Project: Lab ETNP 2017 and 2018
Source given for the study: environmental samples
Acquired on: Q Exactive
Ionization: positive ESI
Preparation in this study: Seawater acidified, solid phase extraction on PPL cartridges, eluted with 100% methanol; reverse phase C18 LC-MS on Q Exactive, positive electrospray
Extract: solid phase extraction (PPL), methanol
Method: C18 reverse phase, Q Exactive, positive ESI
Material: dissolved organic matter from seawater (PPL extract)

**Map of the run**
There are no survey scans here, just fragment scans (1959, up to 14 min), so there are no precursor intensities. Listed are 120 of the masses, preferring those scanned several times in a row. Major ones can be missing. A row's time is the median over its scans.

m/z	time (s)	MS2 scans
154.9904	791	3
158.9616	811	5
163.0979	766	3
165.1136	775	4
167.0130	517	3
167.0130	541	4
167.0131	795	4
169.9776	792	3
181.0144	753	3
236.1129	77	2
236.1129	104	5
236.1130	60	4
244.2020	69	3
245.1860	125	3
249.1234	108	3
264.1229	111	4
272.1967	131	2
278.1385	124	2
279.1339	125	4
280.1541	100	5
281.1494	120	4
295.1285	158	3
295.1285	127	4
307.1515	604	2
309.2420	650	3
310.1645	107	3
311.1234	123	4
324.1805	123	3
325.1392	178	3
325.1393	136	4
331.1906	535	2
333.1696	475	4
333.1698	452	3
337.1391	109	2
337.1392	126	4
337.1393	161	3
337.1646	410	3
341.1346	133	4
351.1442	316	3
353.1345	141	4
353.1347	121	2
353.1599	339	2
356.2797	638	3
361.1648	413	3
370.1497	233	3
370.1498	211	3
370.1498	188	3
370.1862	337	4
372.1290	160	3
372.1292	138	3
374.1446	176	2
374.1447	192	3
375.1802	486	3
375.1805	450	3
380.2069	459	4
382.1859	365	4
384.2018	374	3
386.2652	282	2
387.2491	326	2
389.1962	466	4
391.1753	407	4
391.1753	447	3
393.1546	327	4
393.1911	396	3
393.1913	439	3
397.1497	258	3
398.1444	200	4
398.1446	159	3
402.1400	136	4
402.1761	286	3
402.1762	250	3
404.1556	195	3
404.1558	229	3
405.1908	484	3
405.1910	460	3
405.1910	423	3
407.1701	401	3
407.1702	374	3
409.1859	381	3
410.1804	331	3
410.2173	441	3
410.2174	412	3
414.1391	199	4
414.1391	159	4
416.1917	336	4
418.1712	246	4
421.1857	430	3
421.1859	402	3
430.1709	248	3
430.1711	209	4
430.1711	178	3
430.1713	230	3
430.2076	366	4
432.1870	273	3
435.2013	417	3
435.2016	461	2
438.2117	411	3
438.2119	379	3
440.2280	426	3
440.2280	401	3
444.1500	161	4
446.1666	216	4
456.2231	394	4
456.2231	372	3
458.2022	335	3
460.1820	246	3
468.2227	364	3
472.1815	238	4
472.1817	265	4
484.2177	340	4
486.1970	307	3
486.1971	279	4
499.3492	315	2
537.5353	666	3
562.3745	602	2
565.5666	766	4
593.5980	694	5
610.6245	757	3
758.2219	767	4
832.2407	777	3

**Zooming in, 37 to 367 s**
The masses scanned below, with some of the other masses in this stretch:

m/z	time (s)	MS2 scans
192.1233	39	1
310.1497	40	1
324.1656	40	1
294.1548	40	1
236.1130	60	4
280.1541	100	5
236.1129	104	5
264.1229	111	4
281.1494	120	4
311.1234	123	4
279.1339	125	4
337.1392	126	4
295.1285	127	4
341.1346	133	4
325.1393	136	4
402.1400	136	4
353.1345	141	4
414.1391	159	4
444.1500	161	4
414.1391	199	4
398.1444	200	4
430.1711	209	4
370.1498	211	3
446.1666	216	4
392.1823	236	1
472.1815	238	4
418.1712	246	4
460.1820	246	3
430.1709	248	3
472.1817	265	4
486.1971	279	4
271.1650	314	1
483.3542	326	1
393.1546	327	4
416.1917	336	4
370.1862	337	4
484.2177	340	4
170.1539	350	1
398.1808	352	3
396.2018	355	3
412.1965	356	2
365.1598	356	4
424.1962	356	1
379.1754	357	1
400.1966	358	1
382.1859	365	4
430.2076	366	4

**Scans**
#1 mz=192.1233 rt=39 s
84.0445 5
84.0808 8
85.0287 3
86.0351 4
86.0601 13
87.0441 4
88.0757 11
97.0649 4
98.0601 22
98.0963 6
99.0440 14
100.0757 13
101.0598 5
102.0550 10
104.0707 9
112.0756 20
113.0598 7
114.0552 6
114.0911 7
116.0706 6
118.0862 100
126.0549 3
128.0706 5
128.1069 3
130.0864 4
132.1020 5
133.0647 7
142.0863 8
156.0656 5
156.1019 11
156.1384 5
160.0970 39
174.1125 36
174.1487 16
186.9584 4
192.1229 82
Likely formula C8H17NO4 ([M+H]+, ion C8H18NO4+). Estimated probability 0.92.
Fragment ions: 84.0445: C4H6NO+; 84.0808: C5H10N+; 86.0601: C4H8NO+; 87.0441: C4H7O2+; 88.0757: C4H10NO+; 98.0601: C5H8NO+; 98.0963: C6H12N+ (loss of C2H6O4); 99.0440: C5H7O2+; 100.0757: C5H10NO+ (loss of C3H8O3); 101.0598: C5H9O2+ (loss of C3H9NO2); 102.0550: C4H8NO2+ (loss of C4H10O2); 104.0707: C4H10NO2+ (loss of C4H8O2); 112.0756: C6H10NO+; 113.0598: C6H9O2+; 114.0552: C5H8NO2+; 114.0911: C6H12NO+ (loss of C2H6O3); 116.0706: C5H10NO2+ (loss of C3H8O2); 118.0862: C5H12NO2+ (loss of C3H6O2); 128.0706: C6H10NO2+; 130.0864: C6H12NO2+ (loss of C2H6O2); 132.1020: C6H14NO2+ (loss of C2H4O2); 142.0863: C7H12NO2+; 156.1019: C8H14NO2+ (loss of 2 H2O); 160.0970: C7H14NO3+ (loss of CH4O); 174.1125: C8H16NO3+ (loss of H2O); 192.1229: precursor

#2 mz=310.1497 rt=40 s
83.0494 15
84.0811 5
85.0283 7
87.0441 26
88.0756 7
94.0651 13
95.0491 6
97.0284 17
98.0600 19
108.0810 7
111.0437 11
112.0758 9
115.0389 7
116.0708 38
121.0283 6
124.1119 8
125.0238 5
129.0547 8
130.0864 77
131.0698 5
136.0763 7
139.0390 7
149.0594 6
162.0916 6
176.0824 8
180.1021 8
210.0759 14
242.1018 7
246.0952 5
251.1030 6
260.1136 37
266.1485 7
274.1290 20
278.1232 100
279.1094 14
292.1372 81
Likely formula C12H23NO8 ([M+H]+, ion C12H24NO8+). Estimated probability 0.94.
Fragment ions: 83.0494: C5H7O+; 84.0811: C5H10N+; 85.0283: C4H5O2+; 87.0441: C4H7O2+; 88.0756: C4H10NO+; 94.0651: C6H8N+; 95.0491: C6H7O+; 97.0284: C5H5O2+; 98.0600: C5H8NO+; 108.0810: C7H10N+; 111.0437: C6H7O2+; 112.0758: C6H10NO+; 115.0389: C5H7O3+; 116.0708: C5H10NO2+; 121.0283: C7H5O2+; 124.1119: C8H14N+; 125.0238: C6H5O3+; 129.0547: C6H9O3+; 130.0864: C6H12NO2+; 131.0698: C6H11O3+; 136.0763: C8H10NO+; 139.0390: C7H7O3+; 149.0594: C9H9O2+; 162.0916: C10H12NO+; 180.1021: C10H14NO2+; 210.0759: C10H12NO4+; 242.1018: C11H16NO5+; 260.1136: C11H18NO6+; 274.1290: C12H20NO6+ (loss of 2 H2O); 278.1232: C11H20NO7+ (loss of CH4O)

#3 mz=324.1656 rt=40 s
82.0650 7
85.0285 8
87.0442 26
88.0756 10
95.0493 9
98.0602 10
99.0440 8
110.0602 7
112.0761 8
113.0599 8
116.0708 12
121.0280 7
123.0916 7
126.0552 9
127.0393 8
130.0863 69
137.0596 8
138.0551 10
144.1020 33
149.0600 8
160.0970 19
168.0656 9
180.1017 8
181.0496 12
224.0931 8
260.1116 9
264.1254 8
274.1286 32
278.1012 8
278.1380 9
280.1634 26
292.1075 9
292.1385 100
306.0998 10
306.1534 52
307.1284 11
Likely formula C13H25NO8 ([M+H]+, ion C13H26NO8+). Estimated probability 0.72.
Fragment ions: 82.0650: C5H8N+; 85.0285: C4H5O2+; 87.0442: C4H7O2+; 88.0756: C4H10NO+; 95.0493: C6H7O+; 98.0602: C5H8NO+; 99.0440: C5H7O2+; 110.0602: C6H8NO+; 112.0761: C6H10NO+; 113.0599: C6H9O2+; 116.0708: C5H10NO2+; 121.0280: C7H5O2+; 126.0552: C6H8NO2+; 127.0393: C6H7O3+; 130.0863: C6H12NO2+; 137.0596: C8H9O2+; 138.0551: C7H8NO2+; 144.1020: C7H14NO2+; 149.0600: C9H9O2+; 160.0970: C7H14NO3+; 168.0656: C8H10NO3+; 180.1017: C10H14NO2+; 260.1116: C11H18NO6+; 274.1286: C12H20NO6+; 292.1385: C12H22NO7+ (loss of CH4O); 306.1534: C13H24NO7+ (loss of H2O)

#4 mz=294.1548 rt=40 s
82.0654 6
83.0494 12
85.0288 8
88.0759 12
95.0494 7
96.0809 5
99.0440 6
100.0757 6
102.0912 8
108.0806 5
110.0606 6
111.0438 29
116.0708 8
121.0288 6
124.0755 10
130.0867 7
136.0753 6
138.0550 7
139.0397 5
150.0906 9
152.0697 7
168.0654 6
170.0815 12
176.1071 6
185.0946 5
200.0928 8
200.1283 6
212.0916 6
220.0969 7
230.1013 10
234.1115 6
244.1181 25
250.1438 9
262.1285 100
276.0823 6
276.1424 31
Likely formula C12H23NO7 ([M+H]+, ion C12H24NO7+). This scan alone may not settle the call. Estimated probability 0.71.
Fragment ions: 82.0654: C5H8N+; 83.0494: C5H7O+; 85.0288: C4H5O2+; 88.0759: C4H10NO+; 95.0494: C6H7O+; 96.0809: C6H10N+; 99.0440: C5H7O2+; 100.0757: C5H10NO+; 102.0912: C5H12NO+; 108.0806: C7H10N+; 110.0606: C6H8NO+; 111.0438: C6H7O2+; 116.0708: C5H10NO2+; 121.0288: C7H5O2+; 124.0755: C7H10NO+; 130.0867: C6H12NO2+; 136.0753: C8H10NO+; 138.0550: C7H8NO2+; 139.0397: C7H7O3+; 150.0906: C9H12NO+; 152.0697: C8H10NO2+; 176.1071: C11H14NO+; 200.0928: C9H14NO4+; 200.1283: C10H18NO3+ (loss of C2H6O4); 212.0916: C10H14NO4+; 230.1013: C10H16NO5+; 244.1181: C11H18NO5+; 262.1285: C11H20NO6+ (loss of CH4O)
Possible structures for C12H23NO7 [M+H]+ (probability): CC(C)CC(NC(C=O)C(O)C(O)C(O)CO)C(=O)O, p=6%; COC1OC(C)C(NC(=O)C(O)CCO)C(O)C1OC, p=5%; other, p=89%

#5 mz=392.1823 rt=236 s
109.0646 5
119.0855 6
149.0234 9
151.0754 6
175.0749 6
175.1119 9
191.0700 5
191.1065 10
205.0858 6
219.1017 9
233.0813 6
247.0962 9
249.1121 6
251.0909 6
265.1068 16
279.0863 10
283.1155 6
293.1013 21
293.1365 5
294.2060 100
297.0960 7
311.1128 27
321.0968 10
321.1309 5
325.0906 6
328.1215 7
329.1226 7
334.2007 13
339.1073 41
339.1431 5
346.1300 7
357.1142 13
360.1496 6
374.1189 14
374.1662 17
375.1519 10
Mass differences fit H3PO4 to 294.2060. By mass alone: 119.0855 C9H11+. Formula: undetermined. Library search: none.

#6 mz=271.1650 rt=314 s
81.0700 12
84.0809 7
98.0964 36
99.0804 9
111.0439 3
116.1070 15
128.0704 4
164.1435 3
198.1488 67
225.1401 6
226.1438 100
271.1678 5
Mass differences fit CH3NO to 226.1438. Ranked ion formulas (unconfirmed): C13H23N2O4+ 0.67. Top candidate: [M+H]+ of C13H22N2O4. Assuming C13H23N2O4+: assigned product ions: 226.1438 C12H20NO3+, 198.1488 C11H20NO2+, 116.1070 C6H14NO+, 99.0804 C6H11O+, 98.0964 C6H12N+, 84.0809 C5H10N+, 81.0700 C6H9+. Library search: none.

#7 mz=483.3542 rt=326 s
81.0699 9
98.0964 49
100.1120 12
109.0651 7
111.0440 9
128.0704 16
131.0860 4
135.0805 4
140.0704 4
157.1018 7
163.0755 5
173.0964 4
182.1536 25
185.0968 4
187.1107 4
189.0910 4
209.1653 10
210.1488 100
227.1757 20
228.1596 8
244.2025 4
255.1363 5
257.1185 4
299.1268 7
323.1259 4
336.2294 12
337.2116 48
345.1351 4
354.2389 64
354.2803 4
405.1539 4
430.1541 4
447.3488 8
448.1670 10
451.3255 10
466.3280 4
Likely formula C25H46N4O5 ([M+H]+, ion C25H47N4O5+). Estimated probability 0.86.
Fragment ions: 81.0699: C6H9+; 98.0964: C6H12N+; 100.1120: C6H14N+; 109.0651: C7H9O+; 111.0440: C6H7O2+; 128.0704: C6H10NO2+; 135.0805: C9H11O+; 157.1018: C12H13+; 163.0755: C10H11O2+; 173.0964: C12H13O+; 182.1536: C11H20NO+; 185.0968: C13H13O+; 189.0910: C12H13O2+; 209.1653: C12H21N2O+; 210.1488: C12H20NO2+; 227.1757: C12H23N2O2+; 228.1596: C12H22NO3+; 244.2025: C12H26N3O2+; 337.2116: C18H29N2O4+; 354.2389: C18H32N3O4+

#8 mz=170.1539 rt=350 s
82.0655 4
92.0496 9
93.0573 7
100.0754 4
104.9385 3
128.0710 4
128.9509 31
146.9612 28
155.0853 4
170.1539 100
Tentative composition C10H20NO+. This scan alone may not settle the call.

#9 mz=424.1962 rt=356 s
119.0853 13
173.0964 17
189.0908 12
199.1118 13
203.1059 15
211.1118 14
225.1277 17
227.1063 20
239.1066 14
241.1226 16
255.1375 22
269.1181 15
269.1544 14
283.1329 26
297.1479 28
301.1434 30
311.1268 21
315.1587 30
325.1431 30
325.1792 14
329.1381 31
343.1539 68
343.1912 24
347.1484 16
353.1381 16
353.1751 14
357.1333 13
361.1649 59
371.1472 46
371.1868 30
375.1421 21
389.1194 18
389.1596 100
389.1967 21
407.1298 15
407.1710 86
Likely formula C21H26O8 ([M+NH4]+, ion C21H30NO8+). Estimated probability 0.94.
Fragment ions: 119.0853: C9H11+; 173.0964: C12H13O+; 189.0908: C12H13O2+; 199.1118: C14H15O+; 203.1059: C13H15O2+; 211.1118: C15H15O+; 225.1277: C16H17O+; 227.1063: C15H15O2+; 241.1226: C16H17O2+; 255.1375: C17H19O2+; 269.1544: C18H21O2+; 283.1329: C18H19O3+; 297.1479: C19H21O3+; 301.1434: C18H21O4+; 311.1268: C19H19O4+; 315.1587: C19H23O4+; 325.1431: C20H21O4+; 329.1381: C19H21O5+; 343.1539: C20H23O5+; 347.1484: C19H23O6+ (loss of C2H7NO2); 353.1381: C21H21O5+; 357.1333: C20H21O6+; 361.1649: C20H25O6+ (loss of CH5NO2); 371.1472: C21H23O6+ (loss of 2 H2O + NH3); 375.1421: C20H23O7+; 389.1596: C21H25O7+ (loss of H2O + NH3); 407.1710: C21H27O8+ (loss of NH3)

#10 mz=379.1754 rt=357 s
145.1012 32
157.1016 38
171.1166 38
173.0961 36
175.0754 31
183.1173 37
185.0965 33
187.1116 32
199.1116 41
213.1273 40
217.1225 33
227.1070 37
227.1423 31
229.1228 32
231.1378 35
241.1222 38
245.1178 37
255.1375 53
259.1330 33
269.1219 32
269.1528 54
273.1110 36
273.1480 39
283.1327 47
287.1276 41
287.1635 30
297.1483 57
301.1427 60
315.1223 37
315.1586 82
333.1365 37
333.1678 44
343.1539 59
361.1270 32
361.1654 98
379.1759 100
Ion formula C20H27O7+; adduct and structure open. Estimated probability 1.00.
Fragment ions: 145.1012: C11H13+; 157.1016: C12H13+; 171.1166: C13H15+; 173.0961: C12H13O+; 175.0754: C11H11O2+; 183.1173: C14H15+; 185.0965: C13H13O+; 187.1116: C13H15O+; 199.1116: C14H15O+; 213.1273: C15H17O+; 217.1225: C14H17O2+; 227.1070: C15H15O2+; 227.1423: C16H19O+; 229.1228: C15H17O2+; 231.1378: C15H19O2+; 241.1222: C16H17O2+; 245.1178: C15H17O3+; 255.1375: C17H19O2+; 259.1330: C16H19O3+; 269.1528: C18H21O2+; 273.1110: C16H17O4+; 273.1480: C17H21O3+; 283.1327: C18H19O3+; 287.1276: C17H19O4+ (loss of C3H8O3); 287.1635: C18H23O3+ (loss of C2H4O4); 297.1483: C19H21O3+; 301.1427: C18H21O4+ (loss of C2H6O3); 315.1223: C18H19O5+; 315.1586: C19H23O4+ (loss of CH2O2 + H2O); 343.1539: C20H23O5+ (loss of 2 H2O); 361.1654: C20H25O6+ (loss of H2O); 379.1759: precursor

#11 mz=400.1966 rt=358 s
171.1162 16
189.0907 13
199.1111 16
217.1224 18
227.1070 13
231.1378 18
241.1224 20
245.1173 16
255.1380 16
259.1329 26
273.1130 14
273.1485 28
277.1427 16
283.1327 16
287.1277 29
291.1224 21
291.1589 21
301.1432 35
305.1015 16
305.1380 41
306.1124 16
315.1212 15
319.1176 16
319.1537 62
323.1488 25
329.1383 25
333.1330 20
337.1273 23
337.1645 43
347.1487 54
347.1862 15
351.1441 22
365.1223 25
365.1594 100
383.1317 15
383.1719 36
Likely formula C19H26O8 ([M+NH4]+, ion C19H30NO8+). Estimated probability 0.97.
Fragment ions: 171.1162: C13H15+; 189.0907: C12H13O2+; 199.1111: C14H15O+; 217.1224: C14H17O2+; 231.1378: C15H19O2+; 241.1224: C16H17O2+; 255.1380: C17H19O2+; 259.1329: C16H19O3+; 273.1130: C16H17O4+; 273.1485: C17H21O3+; 277.1427: C16H21O4+; 283.1327: C18H19O3+; 287.1277: C17H19O4+; 291.1224: C16H19O5+; 291.1589: C17H23O4+; 301.1432: C18H21O4+; 305.1015: C16H17O6+; 305.1380: C17H21O5+; 315.1212: C18H19O5+; 319.1176: C17H19O6+; 319.1537: C18H23O5+; 323.1488: C17H23O6+ (loss of C2H7NO2); 329.1383: C19H21O5+; 333.1330: C18H21O6+; 337.1273: C17H21O7+; 337.1645: C18H25O6+ (loss of CH5NO2); 347.1487: C19H23O6+ (loss of 2 H2O + NH3); 351.1441: C18H23O7+; 365.1594: C19H25O7+ (loss of H2O + NH3); 383.1719: C19H27O8+ (loss of NH3)

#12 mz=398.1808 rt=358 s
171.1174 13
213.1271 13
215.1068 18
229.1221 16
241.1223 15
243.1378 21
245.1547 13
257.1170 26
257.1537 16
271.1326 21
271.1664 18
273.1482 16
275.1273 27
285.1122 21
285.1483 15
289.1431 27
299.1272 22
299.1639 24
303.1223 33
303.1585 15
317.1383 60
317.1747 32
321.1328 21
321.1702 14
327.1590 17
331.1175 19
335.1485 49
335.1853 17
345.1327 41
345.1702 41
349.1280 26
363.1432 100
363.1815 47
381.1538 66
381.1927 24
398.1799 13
Likely formula C19H24O8 ([M+NH4]+, ion C19H28NO8+). Estimated probability 0.99.
Fragment ions: 171.1174: C13H15+; 213.1271: C15H17O+; 215.1068: C14H15O2+; 229.1221: C15H17O2+; 241.1223: C16H17O2+; 243.1378: C16H19O2+; 245.1547: C16H21O2+; 257.1170: C16H17O3+; 257.1537: C17H21O2+; 271.1326: C17H19O3+; 273.1482: C17H21O3+; 275.1273: C16H19O4+; 285.1122: C17H17O4+; 285.1483: C18H21O3+; 289.1431: C17H21O4+; 299.1272: C18H19O4+; 303.1223: C17H19O5+; 303.1585: C18H23O4+ (loss of CH5NO4); 317.1383: C18H21O5+; 321.1328: C17H21O6+ (loss of C2H7NO2); 321.1702: C18H25O5+ (loss of CH3NO3); 331.1175: C18H19O6+; 335.1485: C18H23O6+ (loss of CH5NO2); 345.1327: C19H21O6+ (loss of 2 H2O + NH3); 349.1280: C18H21O7+; 363.1432: C19H23O7+ (loss of H2O + NH3); 381.1538: C19H25O8+ (loss of NH3); 398.1799: precursor

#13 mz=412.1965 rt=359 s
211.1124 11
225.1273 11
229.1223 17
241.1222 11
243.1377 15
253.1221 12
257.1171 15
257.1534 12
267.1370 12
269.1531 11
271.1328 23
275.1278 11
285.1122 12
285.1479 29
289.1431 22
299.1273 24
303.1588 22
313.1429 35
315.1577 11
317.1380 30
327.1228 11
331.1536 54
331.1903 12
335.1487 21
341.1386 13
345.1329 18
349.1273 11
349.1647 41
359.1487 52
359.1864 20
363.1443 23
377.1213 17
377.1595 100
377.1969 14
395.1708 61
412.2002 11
Likely formula C20H26O8 ([M+NH4]+, ion C20H30NO8+). Estimated probability 0.97.
Fragment ions: 211.1124: C15H15O+; 225.1273: C16H17O+; 229.1223: C15H17O2+; 243.1377: C16H19O2+; 253.1221: C17H17O2+; 257.1534: C17H21O2+; 267.1370: C18H19O2+; 269.1531: C18H21O2+; 271.1328: C17H19O3+; 275.1278: C16H19O4+; 285.1122: C17H17O4+; 285.1479: C18H21O3+; 289.1431: C17H21O4+; 299.1273: C18H19O4+; 303.1588: C18H23O4+; 313.1429: C19H21O4+; 315.1577: C19H23O4+; 317.1380: C18H21O5+; 327.1228: C19H19O5+; 331.1536: C19H23O5+; 335.1487: C18H23O6+ (loss of C2H7NO2); 341.1386: C20H21O5+; 345.1329: C19H21O6+; 349.1273: C18H21O7+; 349.1647: C19H25O6+ (loss of CH5NO2); 359.1487: C20H23O6+ (loss of 2 H2O + NH3); 363.1443: C19H23O7+; 377.1595: C20H25O7+ (loss of H2O + NH3); 395.1708: C20H27O8+ (loss of NH3); 412.2002: precursor

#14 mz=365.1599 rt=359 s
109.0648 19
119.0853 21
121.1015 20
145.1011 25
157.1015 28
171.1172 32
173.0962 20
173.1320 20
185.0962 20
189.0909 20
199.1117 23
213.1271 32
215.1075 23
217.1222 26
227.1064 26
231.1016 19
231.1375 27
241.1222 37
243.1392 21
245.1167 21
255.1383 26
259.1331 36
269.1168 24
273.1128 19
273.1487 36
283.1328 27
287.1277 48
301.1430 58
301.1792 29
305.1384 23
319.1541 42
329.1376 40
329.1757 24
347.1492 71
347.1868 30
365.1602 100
Ion formula C19H25O7+; adduct and structure open. Estimated probability 1.00.
Fragment ions: 109.0648: C7H9O+; 119.0853: C9H11+; 121.1015: C9H13+; 145.1011: C11H13+; 157.1015: C12H13+; 171.1172: C13H15+; 173.0962: C12H13O+; 173.1320: C13H17+; 185.0962: C13H13O+; 189.0909: C12H13O2+; 199.1117: C14H15O+; 213.1271: C15H17O+; 215.1075: C14H15O2+; 217.1222: C14H17O2+; 227.1064: C15H15O2+; 231.1016: C14H15O3+; 231.1375: C15H19O2+; 241.1222: C16H17O2+; 243.1392: C16H19O2+; 245.1167: C15H17O3+; 255.1383: C17H19O2+; 259.1331: C16H19O3+; 269.1168: C17H17O3+; 273.1128: C16H17O4+ (loss of C3H8O3); 273.1487: C17H21O3+ (loss of C2H4O4); 283.1328: C18H19O3+; 287.1277: C17H19O4+ (loss of C2H6O3); 301.1430: C18H21O4+ (loss of CH2O2 + H2O); 305.1384: C17H21O5+ (loss of C2H4O2); 319.1541: C18H23O5+ (loss of CH2O2); 329.1376: C19H21O5+ (loss of 2 H2O); 347.1492: C19H23O6+ (loss of H2O); 365.1602: precursor

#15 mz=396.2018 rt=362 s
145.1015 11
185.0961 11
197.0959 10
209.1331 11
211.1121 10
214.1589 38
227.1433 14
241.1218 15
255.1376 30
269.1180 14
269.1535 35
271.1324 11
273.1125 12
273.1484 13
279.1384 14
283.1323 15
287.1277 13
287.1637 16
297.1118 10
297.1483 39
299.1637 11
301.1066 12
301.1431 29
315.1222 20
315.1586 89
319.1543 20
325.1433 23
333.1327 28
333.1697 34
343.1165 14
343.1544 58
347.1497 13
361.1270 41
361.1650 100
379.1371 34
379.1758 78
Ion formula C20H30NO7+; adduct and structure open. Estimated probability 1.00.
Fragment ions: 145.1015: C11H13+; 185.0961: C13H13O+; 197.0959: C14H13O+; 209.1331: C16H17+; 211.1121: C15H15O+; 214.1589: C15H20N+; 227.1433: C16H19O+; 255.1376: C17H19O2+; 269.1180: C17H17O3+; 269.1535: C18H21O2+; 271.1324: C17H19O3+; 273.1484: C17H21O3+; 279.1384: C19H19O2+; 283.1323: C18H19O3+; 287.1277: C17H19O4+; 287.1637: C18H23O3+; 297.1118: C18H17O4+; 297.1483: C19H21O3+; 299.1637: C19H23O3+; 301.1066: C17H17O5+; 301.1431: C18H21O4+; 315.1222: C18H19O5+; 315.1586: C19H23O4+; 319.1543: C18H23O5+ (loss of C2H7NO2); 325.1433: C20H21O4+; 333.1327: C18H21O6+; 333.1697: C19H25O5+ (loss of CH5NO2); 343.1544: C20H23O5+ (loss of 2 H2O + NH3); 347.1497: C19H23O6+; 361.1650: C20H25O6+ (loss of H2O + NH3); 379.1758: C20H27O7+ (loss of NH3)

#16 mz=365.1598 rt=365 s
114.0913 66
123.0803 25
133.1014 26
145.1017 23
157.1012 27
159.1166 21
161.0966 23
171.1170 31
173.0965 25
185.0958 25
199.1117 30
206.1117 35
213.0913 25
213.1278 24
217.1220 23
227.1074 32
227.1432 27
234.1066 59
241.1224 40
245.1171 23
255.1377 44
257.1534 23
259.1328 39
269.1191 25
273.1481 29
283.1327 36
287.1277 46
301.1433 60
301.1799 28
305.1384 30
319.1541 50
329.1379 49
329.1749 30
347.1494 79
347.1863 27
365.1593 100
Likely formula C19H24O7 ([M+H]+, ion C19H25O7+). Estimated probability 0.91.
Fragment ions: 123.0803: C8H11O+; 133.1014: C10H13+; 145.1017: C11H13+; 157.1012: C12H13+; 159.1166: C12H15+; 161.0966: C11H13O+; 171.1170: C13H15+; 173.0965: C12H13O+; 185.0958: C13H13O+; 199.1117: C14H15O+; 213.0913: C14H13O2+; 213.1278: C15H17O+; 217.1220: C14H17O2+; 227.1074: C15H15O2+; 227.1432: C16H19O+; 241.1224: C16H17O2+; 245.1171: C15H17O3+; 255.1377: C17H19O2+; 257.1534: C17H21O2+; 259.1328: C16H19O3+; 273.1481: C17H21O3+ (loss of C2H4O4); 283.1327: C18H19O3+; 287.1277: C17H19O4+ (loss of C2H6O3); 301.1433: C18H21O4+ (loss of CH2O2 + H2O); 305.1384: C17H21O5+ (loss of C2H4O2); 319.1541: C18H23O5+ (loss of CH2O2); 329.1379: C19H21O5+ (loss of 2 H2O); 347.1494: C19H23O6+ (loss of H2O); 365.1593: precursor

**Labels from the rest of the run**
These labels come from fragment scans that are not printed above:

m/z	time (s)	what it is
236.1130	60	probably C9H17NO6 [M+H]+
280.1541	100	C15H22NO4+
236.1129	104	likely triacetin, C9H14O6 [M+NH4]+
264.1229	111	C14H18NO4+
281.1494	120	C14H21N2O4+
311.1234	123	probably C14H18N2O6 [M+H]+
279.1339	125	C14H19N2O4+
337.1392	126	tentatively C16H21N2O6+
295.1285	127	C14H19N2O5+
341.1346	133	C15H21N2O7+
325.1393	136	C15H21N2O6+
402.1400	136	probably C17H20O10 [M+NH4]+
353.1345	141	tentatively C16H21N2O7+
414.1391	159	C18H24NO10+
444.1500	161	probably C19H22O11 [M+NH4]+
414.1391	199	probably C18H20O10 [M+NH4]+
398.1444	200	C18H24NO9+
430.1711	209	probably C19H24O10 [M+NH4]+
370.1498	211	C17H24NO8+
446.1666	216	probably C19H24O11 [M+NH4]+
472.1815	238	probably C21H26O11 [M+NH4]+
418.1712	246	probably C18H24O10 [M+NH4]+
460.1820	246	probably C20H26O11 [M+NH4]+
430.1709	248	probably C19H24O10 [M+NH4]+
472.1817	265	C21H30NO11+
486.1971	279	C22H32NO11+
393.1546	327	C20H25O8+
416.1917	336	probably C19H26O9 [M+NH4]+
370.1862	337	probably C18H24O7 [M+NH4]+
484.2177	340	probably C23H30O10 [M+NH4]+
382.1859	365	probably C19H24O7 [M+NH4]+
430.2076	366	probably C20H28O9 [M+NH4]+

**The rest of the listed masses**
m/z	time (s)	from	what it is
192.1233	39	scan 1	probably C8H17NO4 [M+H]+
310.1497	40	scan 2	probably C12H23NO8 [M+H]+
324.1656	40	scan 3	probably C13H25NO8 [M+H]+
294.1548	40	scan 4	probably C12H23NO7 [M+H]+
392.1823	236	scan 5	no label
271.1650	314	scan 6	no label
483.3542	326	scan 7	probably C25H46N4O5 [M+H]+
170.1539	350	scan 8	tentatively C10H20NO+
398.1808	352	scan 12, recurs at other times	probably C19H24O8 [M+NH4]+ (perhaps background, or a peak's tail)
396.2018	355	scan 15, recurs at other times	C20H30NO7+ (perhaps background, or a peak's tail)
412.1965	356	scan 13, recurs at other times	probably C20H26O8 [M+NH4]+ (perhaps background, or a peak's tail)
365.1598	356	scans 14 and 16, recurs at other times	probably C19H24O7 [M+H]+ (perhaps background, or a peak's tail)
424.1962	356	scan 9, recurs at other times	probably C21H26O8 [M+NH4]+ (perhaps background, or a peak's tail)
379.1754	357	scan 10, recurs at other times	C20H27O7+ (perhaps background, or a peak's tail)
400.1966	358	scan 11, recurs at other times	probably C19H26O8 [M+NH4]+ (perhaps background, or a peak's tail)